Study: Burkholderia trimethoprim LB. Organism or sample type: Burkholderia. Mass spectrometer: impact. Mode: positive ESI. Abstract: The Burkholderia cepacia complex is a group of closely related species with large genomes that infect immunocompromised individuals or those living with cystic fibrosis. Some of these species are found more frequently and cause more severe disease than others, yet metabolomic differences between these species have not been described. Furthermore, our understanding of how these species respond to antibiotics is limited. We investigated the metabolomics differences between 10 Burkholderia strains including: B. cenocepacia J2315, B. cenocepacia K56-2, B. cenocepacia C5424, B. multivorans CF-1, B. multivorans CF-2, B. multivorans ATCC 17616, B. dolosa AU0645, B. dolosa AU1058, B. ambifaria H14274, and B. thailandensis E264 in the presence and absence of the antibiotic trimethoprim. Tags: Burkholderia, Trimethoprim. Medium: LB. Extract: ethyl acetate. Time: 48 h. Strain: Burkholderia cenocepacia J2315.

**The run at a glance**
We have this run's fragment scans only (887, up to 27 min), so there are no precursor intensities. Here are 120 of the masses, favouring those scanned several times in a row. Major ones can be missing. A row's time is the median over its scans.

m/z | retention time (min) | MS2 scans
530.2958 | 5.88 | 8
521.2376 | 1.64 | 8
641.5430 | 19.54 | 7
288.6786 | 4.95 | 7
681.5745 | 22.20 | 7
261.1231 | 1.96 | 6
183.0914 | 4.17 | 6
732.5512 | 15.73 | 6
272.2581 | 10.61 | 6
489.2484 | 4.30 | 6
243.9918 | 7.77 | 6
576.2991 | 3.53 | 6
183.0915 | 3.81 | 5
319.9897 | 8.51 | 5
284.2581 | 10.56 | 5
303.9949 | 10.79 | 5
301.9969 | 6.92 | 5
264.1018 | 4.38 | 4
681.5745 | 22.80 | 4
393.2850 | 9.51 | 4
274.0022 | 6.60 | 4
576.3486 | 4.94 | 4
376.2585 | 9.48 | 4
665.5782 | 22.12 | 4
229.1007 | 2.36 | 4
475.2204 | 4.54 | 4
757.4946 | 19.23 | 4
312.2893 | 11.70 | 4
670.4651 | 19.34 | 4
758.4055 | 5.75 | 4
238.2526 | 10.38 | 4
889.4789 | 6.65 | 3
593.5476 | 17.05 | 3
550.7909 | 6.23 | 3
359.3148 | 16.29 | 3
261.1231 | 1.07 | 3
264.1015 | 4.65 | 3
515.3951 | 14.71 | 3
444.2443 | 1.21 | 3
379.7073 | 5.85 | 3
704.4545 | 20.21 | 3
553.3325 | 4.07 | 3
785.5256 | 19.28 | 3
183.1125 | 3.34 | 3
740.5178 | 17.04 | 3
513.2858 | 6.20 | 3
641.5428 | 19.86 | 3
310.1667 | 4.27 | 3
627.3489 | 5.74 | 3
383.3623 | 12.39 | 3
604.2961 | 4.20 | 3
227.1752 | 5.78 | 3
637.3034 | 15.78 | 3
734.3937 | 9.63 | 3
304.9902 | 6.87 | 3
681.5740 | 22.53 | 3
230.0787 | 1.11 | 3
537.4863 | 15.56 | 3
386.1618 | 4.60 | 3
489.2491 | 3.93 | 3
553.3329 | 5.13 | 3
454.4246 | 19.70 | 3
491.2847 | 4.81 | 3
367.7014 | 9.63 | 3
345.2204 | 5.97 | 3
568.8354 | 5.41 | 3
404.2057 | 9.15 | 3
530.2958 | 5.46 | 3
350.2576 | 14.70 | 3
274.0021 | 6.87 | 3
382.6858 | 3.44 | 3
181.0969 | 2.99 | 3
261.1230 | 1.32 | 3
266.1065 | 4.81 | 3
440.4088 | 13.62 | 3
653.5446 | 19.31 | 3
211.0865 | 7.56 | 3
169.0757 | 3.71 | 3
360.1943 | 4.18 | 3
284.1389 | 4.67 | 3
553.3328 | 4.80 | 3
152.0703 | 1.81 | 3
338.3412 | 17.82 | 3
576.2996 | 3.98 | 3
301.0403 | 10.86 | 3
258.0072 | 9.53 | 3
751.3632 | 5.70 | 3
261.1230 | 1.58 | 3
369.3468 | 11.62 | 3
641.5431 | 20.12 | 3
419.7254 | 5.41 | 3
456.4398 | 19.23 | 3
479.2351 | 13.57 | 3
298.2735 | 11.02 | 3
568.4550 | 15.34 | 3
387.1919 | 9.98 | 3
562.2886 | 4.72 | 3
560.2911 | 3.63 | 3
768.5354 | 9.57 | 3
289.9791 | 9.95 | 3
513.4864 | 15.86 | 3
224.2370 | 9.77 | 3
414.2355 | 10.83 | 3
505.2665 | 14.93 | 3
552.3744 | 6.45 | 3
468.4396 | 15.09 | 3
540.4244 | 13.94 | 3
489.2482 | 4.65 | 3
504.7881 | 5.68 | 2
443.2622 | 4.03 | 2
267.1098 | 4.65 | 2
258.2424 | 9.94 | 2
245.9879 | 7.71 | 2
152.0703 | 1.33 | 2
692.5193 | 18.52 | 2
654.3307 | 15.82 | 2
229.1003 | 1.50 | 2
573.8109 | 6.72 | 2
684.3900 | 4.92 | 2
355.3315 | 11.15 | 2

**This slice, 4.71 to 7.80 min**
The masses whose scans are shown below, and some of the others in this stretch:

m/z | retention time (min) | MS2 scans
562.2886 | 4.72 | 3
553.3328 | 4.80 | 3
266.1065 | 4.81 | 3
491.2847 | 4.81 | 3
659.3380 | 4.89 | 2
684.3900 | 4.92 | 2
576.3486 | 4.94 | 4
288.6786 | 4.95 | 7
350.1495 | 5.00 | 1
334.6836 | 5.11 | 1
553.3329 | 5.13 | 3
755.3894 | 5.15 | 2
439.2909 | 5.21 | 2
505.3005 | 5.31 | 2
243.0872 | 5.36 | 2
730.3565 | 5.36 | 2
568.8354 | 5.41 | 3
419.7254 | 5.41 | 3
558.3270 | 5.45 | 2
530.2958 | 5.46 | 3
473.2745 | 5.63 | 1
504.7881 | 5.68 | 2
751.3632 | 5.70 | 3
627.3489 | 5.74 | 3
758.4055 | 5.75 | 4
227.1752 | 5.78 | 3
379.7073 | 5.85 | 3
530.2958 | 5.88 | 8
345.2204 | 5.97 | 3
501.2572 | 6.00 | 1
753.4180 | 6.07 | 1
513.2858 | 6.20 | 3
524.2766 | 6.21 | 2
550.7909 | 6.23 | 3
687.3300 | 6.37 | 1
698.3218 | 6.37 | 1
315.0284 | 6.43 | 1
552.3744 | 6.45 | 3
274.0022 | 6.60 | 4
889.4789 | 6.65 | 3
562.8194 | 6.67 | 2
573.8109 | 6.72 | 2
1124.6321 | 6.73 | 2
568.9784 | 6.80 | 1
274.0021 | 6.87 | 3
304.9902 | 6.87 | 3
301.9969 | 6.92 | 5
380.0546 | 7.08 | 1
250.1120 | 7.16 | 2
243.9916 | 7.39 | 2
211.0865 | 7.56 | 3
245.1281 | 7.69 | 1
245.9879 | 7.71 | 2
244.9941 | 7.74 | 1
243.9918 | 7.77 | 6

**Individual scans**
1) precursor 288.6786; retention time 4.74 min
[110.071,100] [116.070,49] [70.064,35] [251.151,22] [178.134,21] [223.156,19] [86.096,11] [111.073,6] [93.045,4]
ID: Low-mass fragments fit 86.096 C5H12N+. Formula: undetermined. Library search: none.

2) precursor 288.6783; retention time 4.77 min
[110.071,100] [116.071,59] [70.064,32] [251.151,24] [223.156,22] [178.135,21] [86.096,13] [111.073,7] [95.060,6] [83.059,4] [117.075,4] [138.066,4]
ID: Formula: undetermined. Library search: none.

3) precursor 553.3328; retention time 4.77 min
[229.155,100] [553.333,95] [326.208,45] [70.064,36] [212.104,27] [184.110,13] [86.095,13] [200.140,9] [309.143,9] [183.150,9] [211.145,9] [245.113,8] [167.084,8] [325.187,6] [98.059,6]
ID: C26H45N6O7+; most likely C26H44N6O7 as [M+H]+. No structure assigned.

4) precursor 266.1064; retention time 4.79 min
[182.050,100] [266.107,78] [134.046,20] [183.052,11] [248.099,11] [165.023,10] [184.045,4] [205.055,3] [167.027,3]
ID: [M+H]+ of C11H15N5OS, probably CSc1nc(NCC=C(C)CO)c2[nH]cnc2n1. Likely class: Imidazopyrimidines.
Ranked candidates for C11H15N5OS [M+H]+:
  CSc1nc(NCC=C(C)CO)c2[nH]cnc2n1, p=0.73
  other, p=0.27
Peaks:
  134.046 = C5H4N5+
  165.023 = C6H5N4S+
  182.050 = C6H8N5S+ loss of C5H8O
  266.107 = precursor

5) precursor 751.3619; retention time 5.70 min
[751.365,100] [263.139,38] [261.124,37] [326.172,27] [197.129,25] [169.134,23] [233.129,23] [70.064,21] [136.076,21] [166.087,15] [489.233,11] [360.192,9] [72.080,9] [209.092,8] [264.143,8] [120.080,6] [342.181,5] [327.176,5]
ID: Likely CC(C)C(NC(=O)C1CCCN1C(=O)C(N)Cc1ccc(O)cc1)C(=O)NC(CCC(=O)O)C(=O)N1CCCC1C(=O)NC(Cc1ccccc1)C(=O)O or a close isomer (C38H50N6O10, [M+H]+).
Peaks:
  72.080 = C4H10N+
  120.080 = C8H10N+
  136.076 = C8H10NO+
  166.087 = C9H12NO2+
  169.134 = C9H17N2O+
  197.129 = C10H17N2O2+
  209.092 = C10H13N2O3+
  233.129 = C13H17N2O2+
  261.124 = C14H17N2O3+
  263.139 = C14H19N2O3+
  326.172 = C17H26O6+•
  342.181 = C19H24N3O3+
  360.192 = C19H26N3O4+
  489.233 = C24H33N4O7+
  751.365 = precursor

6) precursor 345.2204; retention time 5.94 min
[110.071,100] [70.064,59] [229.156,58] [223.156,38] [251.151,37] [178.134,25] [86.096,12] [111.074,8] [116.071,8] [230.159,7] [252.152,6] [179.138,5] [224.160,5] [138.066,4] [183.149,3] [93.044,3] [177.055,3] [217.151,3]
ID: Low-mass fragments fit 116.071 C5H10NO2+, 110.071 C5H8N3+, 86.096 C5H12N+. Often a marker: 110.071 (histidine immonium); isomers are possible. Formula: undetermined. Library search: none.

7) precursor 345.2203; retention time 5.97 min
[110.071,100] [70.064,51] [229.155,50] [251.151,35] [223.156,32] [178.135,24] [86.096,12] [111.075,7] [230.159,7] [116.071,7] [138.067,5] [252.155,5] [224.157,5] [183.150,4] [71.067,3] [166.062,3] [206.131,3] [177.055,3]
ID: Low-mass fragments fit 116.071 C5H10NO2+, 110.071 C5H8N3+, 86.096 C5H12N+. Often a marker: 110.071 (histidine immonium); isomers are possible. Formula: undetermined. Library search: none.

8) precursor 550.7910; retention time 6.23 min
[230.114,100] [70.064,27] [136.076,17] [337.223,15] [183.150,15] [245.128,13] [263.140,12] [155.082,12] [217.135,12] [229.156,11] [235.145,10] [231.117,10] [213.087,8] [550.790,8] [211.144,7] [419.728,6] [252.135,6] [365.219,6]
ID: Low-mass fragments fit 155.082 C7H11N2O2+, 136.076 C8H10NO+. Often a marker: 136.076 (tyrosine immonium); isomers are possible. Formula: undetermined. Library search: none.

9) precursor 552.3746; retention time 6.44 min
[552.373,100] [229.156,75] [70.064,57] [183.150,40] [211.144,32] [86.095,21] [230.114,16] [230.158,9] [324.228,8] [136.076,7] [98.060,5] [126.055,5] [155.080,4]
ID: C28H50N5O6+; most likely C28H49N5O6 as [M+H]+. No structure assigned.

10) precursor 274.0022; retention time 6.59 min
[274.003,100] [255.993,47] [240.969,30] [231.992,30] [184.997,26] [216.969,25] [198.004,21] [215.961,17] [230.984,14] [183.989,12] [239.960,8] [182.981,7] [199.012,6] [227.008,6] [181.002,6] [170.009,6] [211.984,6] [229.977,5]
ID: [M+H]+ of C10H11NO2S3, probably 7-hydroxy-5,8-bis(methylsulanyl)-4H-1,4-benzothiazin-3-one, CSc1cc(O)c(SC)c2c1NC(=O)CS2.
Ranked candidates for C10H11NO2S3 [M+H]+:
  7-hydroxy-5,8-bis(methylsulanyl)-4H-1,4-benzothiazin-3-one, CSc1cc(O)c(SC)c2c1NC(=O)CS2, p=0.84
  other, p=0.16
Peaks:
  170.009 = C7H8NS2+
  181.002 = C8H7NS2+•
  182.981 = C7H5NOS2+•
  183.989 = C7H6NOS2+ loss of C3H6OS
  184.997 = C7H7NOS2+•
  198.004 = C8H8NOS2+ loss of C2H4OS
  199.012 = C8H9NOS2+•
  211.984 = C8H6NO2S2+ loss of C2H6S
  216.969 = C7H7NOS3+•
  229.977 = C8H8NOS3+ loss of C2H4O
  230.984 = C8H9NOS3+•
  231.992 = C8H10NOS3+ loss of C2H2O
  239.960 = C9H6NOS3+
  274.003 = precursor

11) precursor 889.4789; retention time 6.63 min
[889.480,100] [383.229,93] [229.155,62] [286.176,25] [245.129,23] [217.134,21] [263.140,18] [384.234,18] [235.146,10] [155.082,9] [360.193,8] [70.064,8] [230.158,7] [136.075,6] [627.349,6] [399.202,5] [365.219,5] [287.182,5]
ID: [M+H]+ of C46H64N8O10; a weak lead is CCC(C)C(NC(=O)C1CCCN1C(=O)CNC(=O)C1CCCN1C(=O)C(Cc1ccccc1)NC(=O)C1CCCN1C(=O)C(Cc1ccc(O)cc1)NC(=O)C(N)C(C)C)C(=O)O or something close to it.
Ranked candidates for C46H64N8O10 [M+H]+:
  CCC(C)C(NC(=O)C1CCCN1C(=O)CNC(=O)C1CCCN1C(=O)C(Cc1ccccc1)NC(=O)C1CCCN1C(=O)C(Cc1ccc(O)cc1)NC(=O)C(N)C(C)C)C(=O)O, p=0.38
  other, p=0.62
Peaks:
  136.075 = C8H10NO+
  155.082 = C7H11N2O2+
  229.155 = C11H21N2O3+
  263.140 = C14H19N2O3+
  360.193 = C20H22N7+
  627.349 = C32H47N6O7+
  889.480 = precursor

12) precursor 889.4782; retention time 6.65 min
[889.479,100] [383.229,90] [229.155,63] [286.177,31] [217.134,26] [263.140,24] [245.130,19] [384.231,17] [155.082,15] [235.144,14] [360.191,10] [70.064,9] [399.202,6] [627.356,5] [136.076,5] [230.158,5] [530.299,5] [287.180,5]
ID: [M+H]+ of C46H64N8O10; a weak lead is CCC(C)C(NC(=O)C1CCCN1C(=O)CNC(=O)C1CCCN1C(=O)C(Cc1ccccc1)NC(=O)C1CCCN1C(=O)C(Cc1ccc(O)cc1)NC(=O)C(N)C(C)C)C(=O)O or something close to it.
Ranked candidates for C46H64N8O10 [M+H]+:
  CCC(C)C(NC(=O)C1CCCN1C(=O)CNC(=O)C1CCCN1C(=O)C(Cc1ccccc1)NC(=O)C1CCCN1C(=O)C(Cc1ccc(O)cc1)NC(=O)C(N)C(C)C)C(=O)O, p=0.38
  other, p=0.62
Peaks:
  136.076 = C8H10NO+
  155.082 = C7H11N2O2+
  217.134 = C13H17N2O+
  235.144 = C13H19N2O2+
  360.191 = C19H26N3O4+
  889.479 = precursor

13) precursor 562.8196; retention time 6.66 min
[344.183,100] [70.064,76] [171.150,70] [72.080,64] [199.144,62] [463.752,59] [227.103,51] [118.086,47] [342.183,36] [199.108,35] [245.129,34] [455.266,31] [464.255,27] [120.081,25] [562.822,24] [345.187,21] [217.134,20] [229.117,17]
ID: Low-mass fragments fit 120.081 C8H10N+, 118.086 C5H12NO2+. Often a marker: 120.081 (phenylalanine immonium); isomers are possible. Formula: undetermined. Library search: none.

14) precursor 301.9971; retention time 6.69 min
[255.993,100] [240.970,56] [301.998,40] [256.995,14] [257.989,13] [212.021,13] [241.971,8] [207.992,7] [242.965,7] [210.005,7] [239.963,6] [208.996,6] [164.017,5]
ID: Reads as metal adduct ion.

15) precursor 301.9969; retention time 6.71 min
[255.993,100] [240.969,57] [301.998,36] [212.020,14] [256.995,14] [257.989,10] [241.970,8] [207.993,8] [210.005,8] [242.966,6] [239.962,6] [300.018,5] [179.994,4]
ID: Reads as metal adduct ion.

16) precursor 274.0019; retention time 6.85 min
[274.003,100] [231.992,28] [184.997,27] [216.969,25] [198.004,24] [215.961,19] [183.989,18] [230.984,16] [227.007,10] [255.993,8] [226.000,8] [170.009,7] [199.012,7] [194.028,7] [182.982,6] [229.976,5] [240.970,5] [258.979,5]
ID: [M+H]+ of C10H11NO2S3, probably 7-hydroxy-5,8-bis(methylsulanyl)-4H-1,4-benzothiazin-3-one, CSc1cc(O)c(SC)c2c1NC(=O)CS2.
Ranked candidates for C10H11NO2S3 [M+H]+:
  7-hydroxy-5,8-bis(methylsulanyl)-4H-1,4-benzothiazin-3-one, CSc1cc(O)c(SC)c2c1NC(=O)CS2, p=0.71
  other, p=0.29
Peaks:
  170.009 = C7H8NS2+
  183.989 = C7H6NOS2+ loss of C3H6OS
  184.997 = C7H7NOS2+•
  194.028 = C9H8NO2S+ loss of CH4S2
  198.004 = C8H8NOS2+ loss of C2H4OS
  199.012 = C8H9NOS2+•
  215.961 = C7H6NOS3+ loss of C3H6O
  216.969 = C7H7NOS3+•
  227.007 = C9H9NO2S2+•
  229.976 = C8H8NOS3+ loss of C2H4O
  230.984 = C8H9NOS3+•
  231.992 = C8H10NOS3+ loss of C2H2O
  258.979 = C9H9NO2S3+•
  274.003 = precursor

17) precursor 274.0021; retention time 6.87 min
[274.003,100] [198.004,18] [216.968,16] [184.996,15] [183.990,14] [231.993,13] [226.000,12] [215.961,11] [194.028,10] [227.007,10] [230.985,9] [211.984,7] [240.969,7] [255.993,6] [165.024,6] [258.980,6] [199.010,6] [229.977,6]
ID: [M+H]+ of C10H11NO2S3, probably 7-hydroxy-5,8-bis(methylsulanyl)-4H-1,4-benzothiazin-3-one, CSc1cc(O)c(SC)c2c1NC(=O)CS2.
Ranked candidates for C10H11NO2S3 [M+H]+:
  7-hydroxy-5,8-bis(methylsulanyl)-4H-1,4-benzothiazin-3-one, CSc1cc(O)c(SC)c2c1NC(=O)CS2, p=0.71
  other, p=0.29
Peaks:
  165.024 = C8H7NOS+•
  184.996 = C7H7NOS2+•
  198.004 = C8H8NOS2+ loss of C2H4OS
  211.984 = C8H6NO2S2+ loss of C2H6S
  215.961 = C7H6NOS3+ loss of C3H6O
  216.968 = C7H7NOS3+•
  227.007 = C9H9NO2S2+•
  240.969 = C9H7NOS3+•
  274.003 = precursor

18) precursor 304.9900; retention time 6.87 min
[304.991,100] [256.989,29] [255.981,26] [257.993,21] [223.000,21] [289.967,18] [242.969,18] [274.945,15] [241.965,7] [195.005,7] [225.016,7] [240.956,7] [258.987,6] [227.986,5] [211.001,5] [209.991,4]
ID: Reads as inorganic or metal-containing ion.

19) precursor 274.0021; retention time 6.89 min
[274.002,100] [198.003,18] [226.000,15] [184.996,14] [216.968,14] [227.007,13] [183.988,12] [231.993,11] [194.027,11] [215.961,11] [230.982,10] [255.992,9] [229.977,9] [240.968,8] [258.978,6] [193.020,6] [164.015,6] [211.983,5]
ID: [M+H]+ of C10H11NO2S3, probably 7-hydroxy-5,8-bis(methylsulanyl)-4H-1,4-benzothiazin-3-one, CSc1cc(O)c(SC)c2c1NC(=O)CS2.
Ranked candidates for C10H11NO2S3 [M+H]+:
  7-hydroxy-5,8-bis(methylsulanyl)-4H-1,4-benzothiazin-3-one, CSc1cc(O)c(SC)c2c1NC(=O)CS2, p=0.71
  other, p=0.29
Peaks:
  183.988 = C7H6NOS2+ loss of C3H6OS
  184.996 = C7H7NOS2+•
  193.020 = C9H7NO2S+•
  194.027 = C9H8NO2S+ loss of CH4S2
  198.003 = C8H8NOS2+ loss of C2H4OS
  211.983 = C8H6NO2S2+ loss of C2H6S
  216.968 = C7H7NOS3+•
  227.007 = C9H9NO2S2+•
  229.977 = C8H8NOS3+ loss of C2H4O
  240.968 = C9H7NOS3+•
  255.992 = C10H10NOS3+ loss of H2O
  258.978 = C9H9NO2S3+•
  274.002 = precursor

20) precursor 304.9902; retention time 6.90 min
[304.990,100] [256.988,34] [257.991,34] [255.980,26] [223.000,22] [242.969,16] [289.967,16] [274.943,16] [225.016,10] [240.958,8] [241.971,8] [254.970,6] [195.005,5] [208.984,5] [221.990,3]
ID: Reads as inorganic or metal-containing ion.

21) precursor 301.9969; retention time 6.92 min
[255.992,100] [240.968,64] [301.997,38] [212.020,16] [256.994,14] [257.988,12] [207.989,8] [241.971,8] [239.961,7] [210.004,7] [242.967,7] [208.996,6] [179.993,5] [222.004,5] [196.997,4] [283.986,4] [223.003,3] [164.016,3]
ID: Reads as metal adduct ion.

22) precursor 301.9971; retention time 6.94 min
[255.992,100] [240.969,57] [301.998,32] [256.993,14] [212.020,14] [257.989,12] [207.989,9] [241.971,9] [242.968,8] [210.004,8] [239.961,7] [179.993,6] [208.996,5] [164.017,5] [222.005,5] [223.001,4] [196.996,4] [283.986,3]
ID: Reads as metal adduct ion.

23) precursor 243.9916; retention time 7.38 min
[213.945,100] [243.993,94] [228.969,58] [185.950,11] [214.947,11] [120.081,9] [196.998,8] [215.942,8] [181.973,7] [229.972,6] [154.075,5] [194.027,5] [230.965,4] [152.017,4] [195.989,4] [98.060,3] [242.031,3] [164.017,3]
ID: Candidate ion formulas, none certain: C10H8Cl2NO2+, score 0.40. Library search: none.

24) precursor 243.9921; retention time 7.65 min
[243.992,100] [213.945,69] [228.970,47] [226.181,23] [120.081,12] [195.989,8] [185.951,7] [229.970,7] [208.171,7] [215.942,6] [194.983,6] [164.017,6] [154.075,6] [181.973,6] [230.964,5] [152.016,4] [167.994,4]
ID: C9H10NOS3+; most likely C9H9NOS3 as [M+H]+. No structure assigned. This scan alone may not settle the call.
Peaks:
  120.081 = C8H10N+
  152.016 = C7H6NOS+ loss of C2H4S2
  164.017 = C8H6NOS+ loss of CH4S2
  167.994 = C7H6NS2+ loss of C2H4OS
  181.973 = C7H4NOS2+ loss of C2H6S
  195.989 = C8H6NOS2+ loss of CH4S
  213.945 = C7H4NOS3+ loss of C2H6
  243.992 = precursor

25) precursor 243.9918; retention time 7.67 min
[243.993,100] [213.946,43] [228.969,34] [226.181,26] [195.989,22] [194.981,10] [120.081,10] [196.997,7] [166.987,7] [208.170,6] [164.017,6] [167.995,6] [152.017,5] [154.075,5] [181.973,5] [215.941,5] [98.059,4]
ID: C9H10NOS3+; most likely C9H9NOS3 as [M+H]+. No structure assigned.

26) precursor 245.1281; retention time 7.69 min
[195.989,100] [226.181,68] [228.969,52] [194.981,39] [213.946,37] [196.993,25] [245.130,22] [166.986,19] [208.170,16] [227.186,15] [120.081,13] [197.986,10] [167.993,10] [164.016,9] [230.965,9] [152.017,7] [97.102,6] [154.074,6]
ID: Best ion formula, uncertain: C14H17N2O2+. This spectrum alone may not be enough to confirm it. Some main peaks are unassigned, so the spectrum may be mixed.

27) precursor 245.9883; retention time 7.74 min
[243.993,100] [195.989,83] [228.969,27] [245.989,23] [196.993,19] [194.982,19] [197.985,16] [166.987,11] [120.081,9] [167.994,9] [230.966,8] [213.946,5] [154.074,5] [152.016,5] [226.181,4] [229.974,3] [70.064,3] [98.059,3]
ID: Best ion formula, uncertain: C9H10NOS3+. What was isolated is the M+2 isotope of that ion.

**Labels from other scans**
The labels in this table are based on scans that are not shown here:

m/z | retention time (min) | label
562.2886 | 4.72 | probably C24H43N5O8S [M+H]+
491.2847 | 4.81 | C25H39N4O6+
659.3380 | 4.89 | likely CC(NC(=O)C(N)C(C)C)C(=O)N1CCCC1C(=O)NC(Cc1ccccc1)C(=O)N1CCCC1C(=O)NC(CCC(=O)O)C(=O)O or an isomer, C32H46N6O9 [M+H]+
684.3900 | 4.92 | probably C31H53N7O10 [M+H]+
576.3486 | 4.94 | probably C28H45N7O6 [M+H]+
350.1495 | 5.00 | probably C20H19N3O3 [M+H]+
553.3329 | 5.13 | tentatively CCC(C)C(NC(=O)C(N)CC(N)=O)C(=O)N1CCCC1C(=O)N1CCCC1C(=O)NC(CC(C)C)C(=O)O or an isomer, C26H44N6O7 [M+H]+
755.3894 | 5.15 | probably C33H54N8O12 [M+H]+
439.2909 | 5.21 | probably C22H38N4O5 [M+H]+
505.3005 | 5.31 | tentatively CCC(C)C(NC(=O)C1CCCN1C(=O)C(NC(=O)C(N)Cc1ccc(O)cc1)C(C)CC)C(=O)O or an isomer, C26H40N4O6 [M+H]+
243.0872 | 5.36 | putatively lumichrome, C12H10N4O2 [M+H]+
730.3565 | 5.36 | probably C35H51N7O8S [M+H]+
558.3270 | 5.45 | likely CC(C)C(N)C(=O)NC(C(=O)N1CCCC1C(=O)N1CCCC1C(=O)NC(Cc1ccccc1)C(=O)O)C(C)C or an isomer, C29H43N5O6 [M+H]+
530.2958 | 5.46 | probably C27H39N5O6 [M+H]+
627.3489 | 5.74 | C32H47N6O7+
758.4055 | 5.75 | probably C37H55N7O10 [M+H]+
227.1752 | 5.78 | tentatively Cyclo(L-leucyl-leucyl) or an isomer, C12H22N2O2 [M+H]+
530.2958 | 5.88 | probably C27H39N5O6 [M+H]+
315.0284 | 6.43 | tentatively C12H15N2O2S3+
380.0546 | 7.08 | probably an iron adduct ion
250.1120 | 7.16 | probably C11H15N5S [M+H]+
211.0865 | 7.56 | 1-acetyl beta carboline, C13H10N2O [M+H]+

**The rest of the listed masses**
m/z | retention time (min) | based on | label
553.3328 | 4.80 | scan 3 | probably C26H44N6O7 [M+H]+
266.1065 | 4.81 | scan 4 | likely CSc1nc(NCC=C(C)CO)c2[nH]cnc2n1, C11H15N5OS [M+H]+
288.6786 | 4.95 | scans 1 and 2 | unknown
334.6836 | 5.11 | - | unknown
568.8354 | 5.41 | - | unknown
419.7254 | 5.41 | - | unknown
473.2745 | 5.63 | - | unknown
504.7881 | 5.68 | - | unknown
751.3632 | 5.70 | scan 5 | likely CC(C)C(NC(=O)C1CCCN1C(=O)C(N)Cc1ccc(O)cc1)C(=O)NC(CCC(=O)O)C(=O)N1CCCC1C(=O)NC(Cc1ccccc1)C(=O)O or an isomer, C38H50N6O10 [M+H]+
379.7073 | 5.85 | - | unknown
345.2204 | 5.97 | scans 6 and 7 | unknown
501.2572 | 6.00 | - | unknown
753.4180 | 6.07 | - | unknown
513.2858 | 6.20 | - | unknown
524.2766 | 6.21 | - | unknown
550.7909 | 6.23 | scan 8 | unknown
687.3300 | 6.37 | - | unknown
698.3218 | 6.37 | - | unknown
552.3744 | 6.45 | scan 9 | probably C28H49N5O6 [M+H]+
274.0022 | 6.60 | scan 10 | likely 7-hydroxy-5,8-bis(methylsulanyl)-4H-1,4-benzothiazin-3-one, C10H11NO2S3 [M+H]+
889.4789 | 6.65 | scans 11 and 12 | tentatively CCC(C)C(NC(=O)C1CCCN1C(=O)CNC(=O)C1CCCN1C(=O)C(Cc1ccccc1)NC(=O)C1CCCN1C(=O)C(Cc1ccc(O)cc1)NC(=O)C(N)C(C)C)C(=O)O or an isomer, C46H64N8O10 [M+H]+
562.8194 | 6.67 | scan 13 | unknown
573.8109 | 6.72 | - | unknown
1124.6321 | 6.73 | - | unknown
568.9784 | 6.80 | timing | probably [2M+Na]+ of the molecule that gives 274.0021 (C10H11NO2S3)
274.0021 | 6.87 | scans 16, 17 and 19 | likely 7-hydroxy-5,8-bis(methylsulanyl)-4H-1,4-benzothiazin-3-one, C10H11NO2S3 [M+H]+
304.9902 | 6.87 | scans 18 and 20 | probably an inorganic or metal-containing ion
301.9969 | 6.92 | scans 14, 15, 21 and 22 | probably a metal adduct ion
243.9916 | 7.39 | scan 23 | unknown
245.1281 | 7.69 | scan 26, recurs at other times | tentatively C14H17N2O2+ (the spectrum may be mixed) (perhaps background, or a peak's tail)
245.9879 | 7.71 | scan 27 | perhaps an isotope peak of C9H10NOS3+
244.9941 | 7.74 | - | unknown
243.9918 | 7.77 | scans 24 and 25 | probably C9H9NOS3 [M+H]+

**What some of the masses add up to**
- At 6.87 min, 2 masses probably come from one molecule, likely 7-hydroxy-5,8-bis(methylsulanyl)-4H-1,4-benzothiazin-3-one (C10H11NO2S3): 274.0021 [M+H]+ and 568.9784 [2M+Na]+.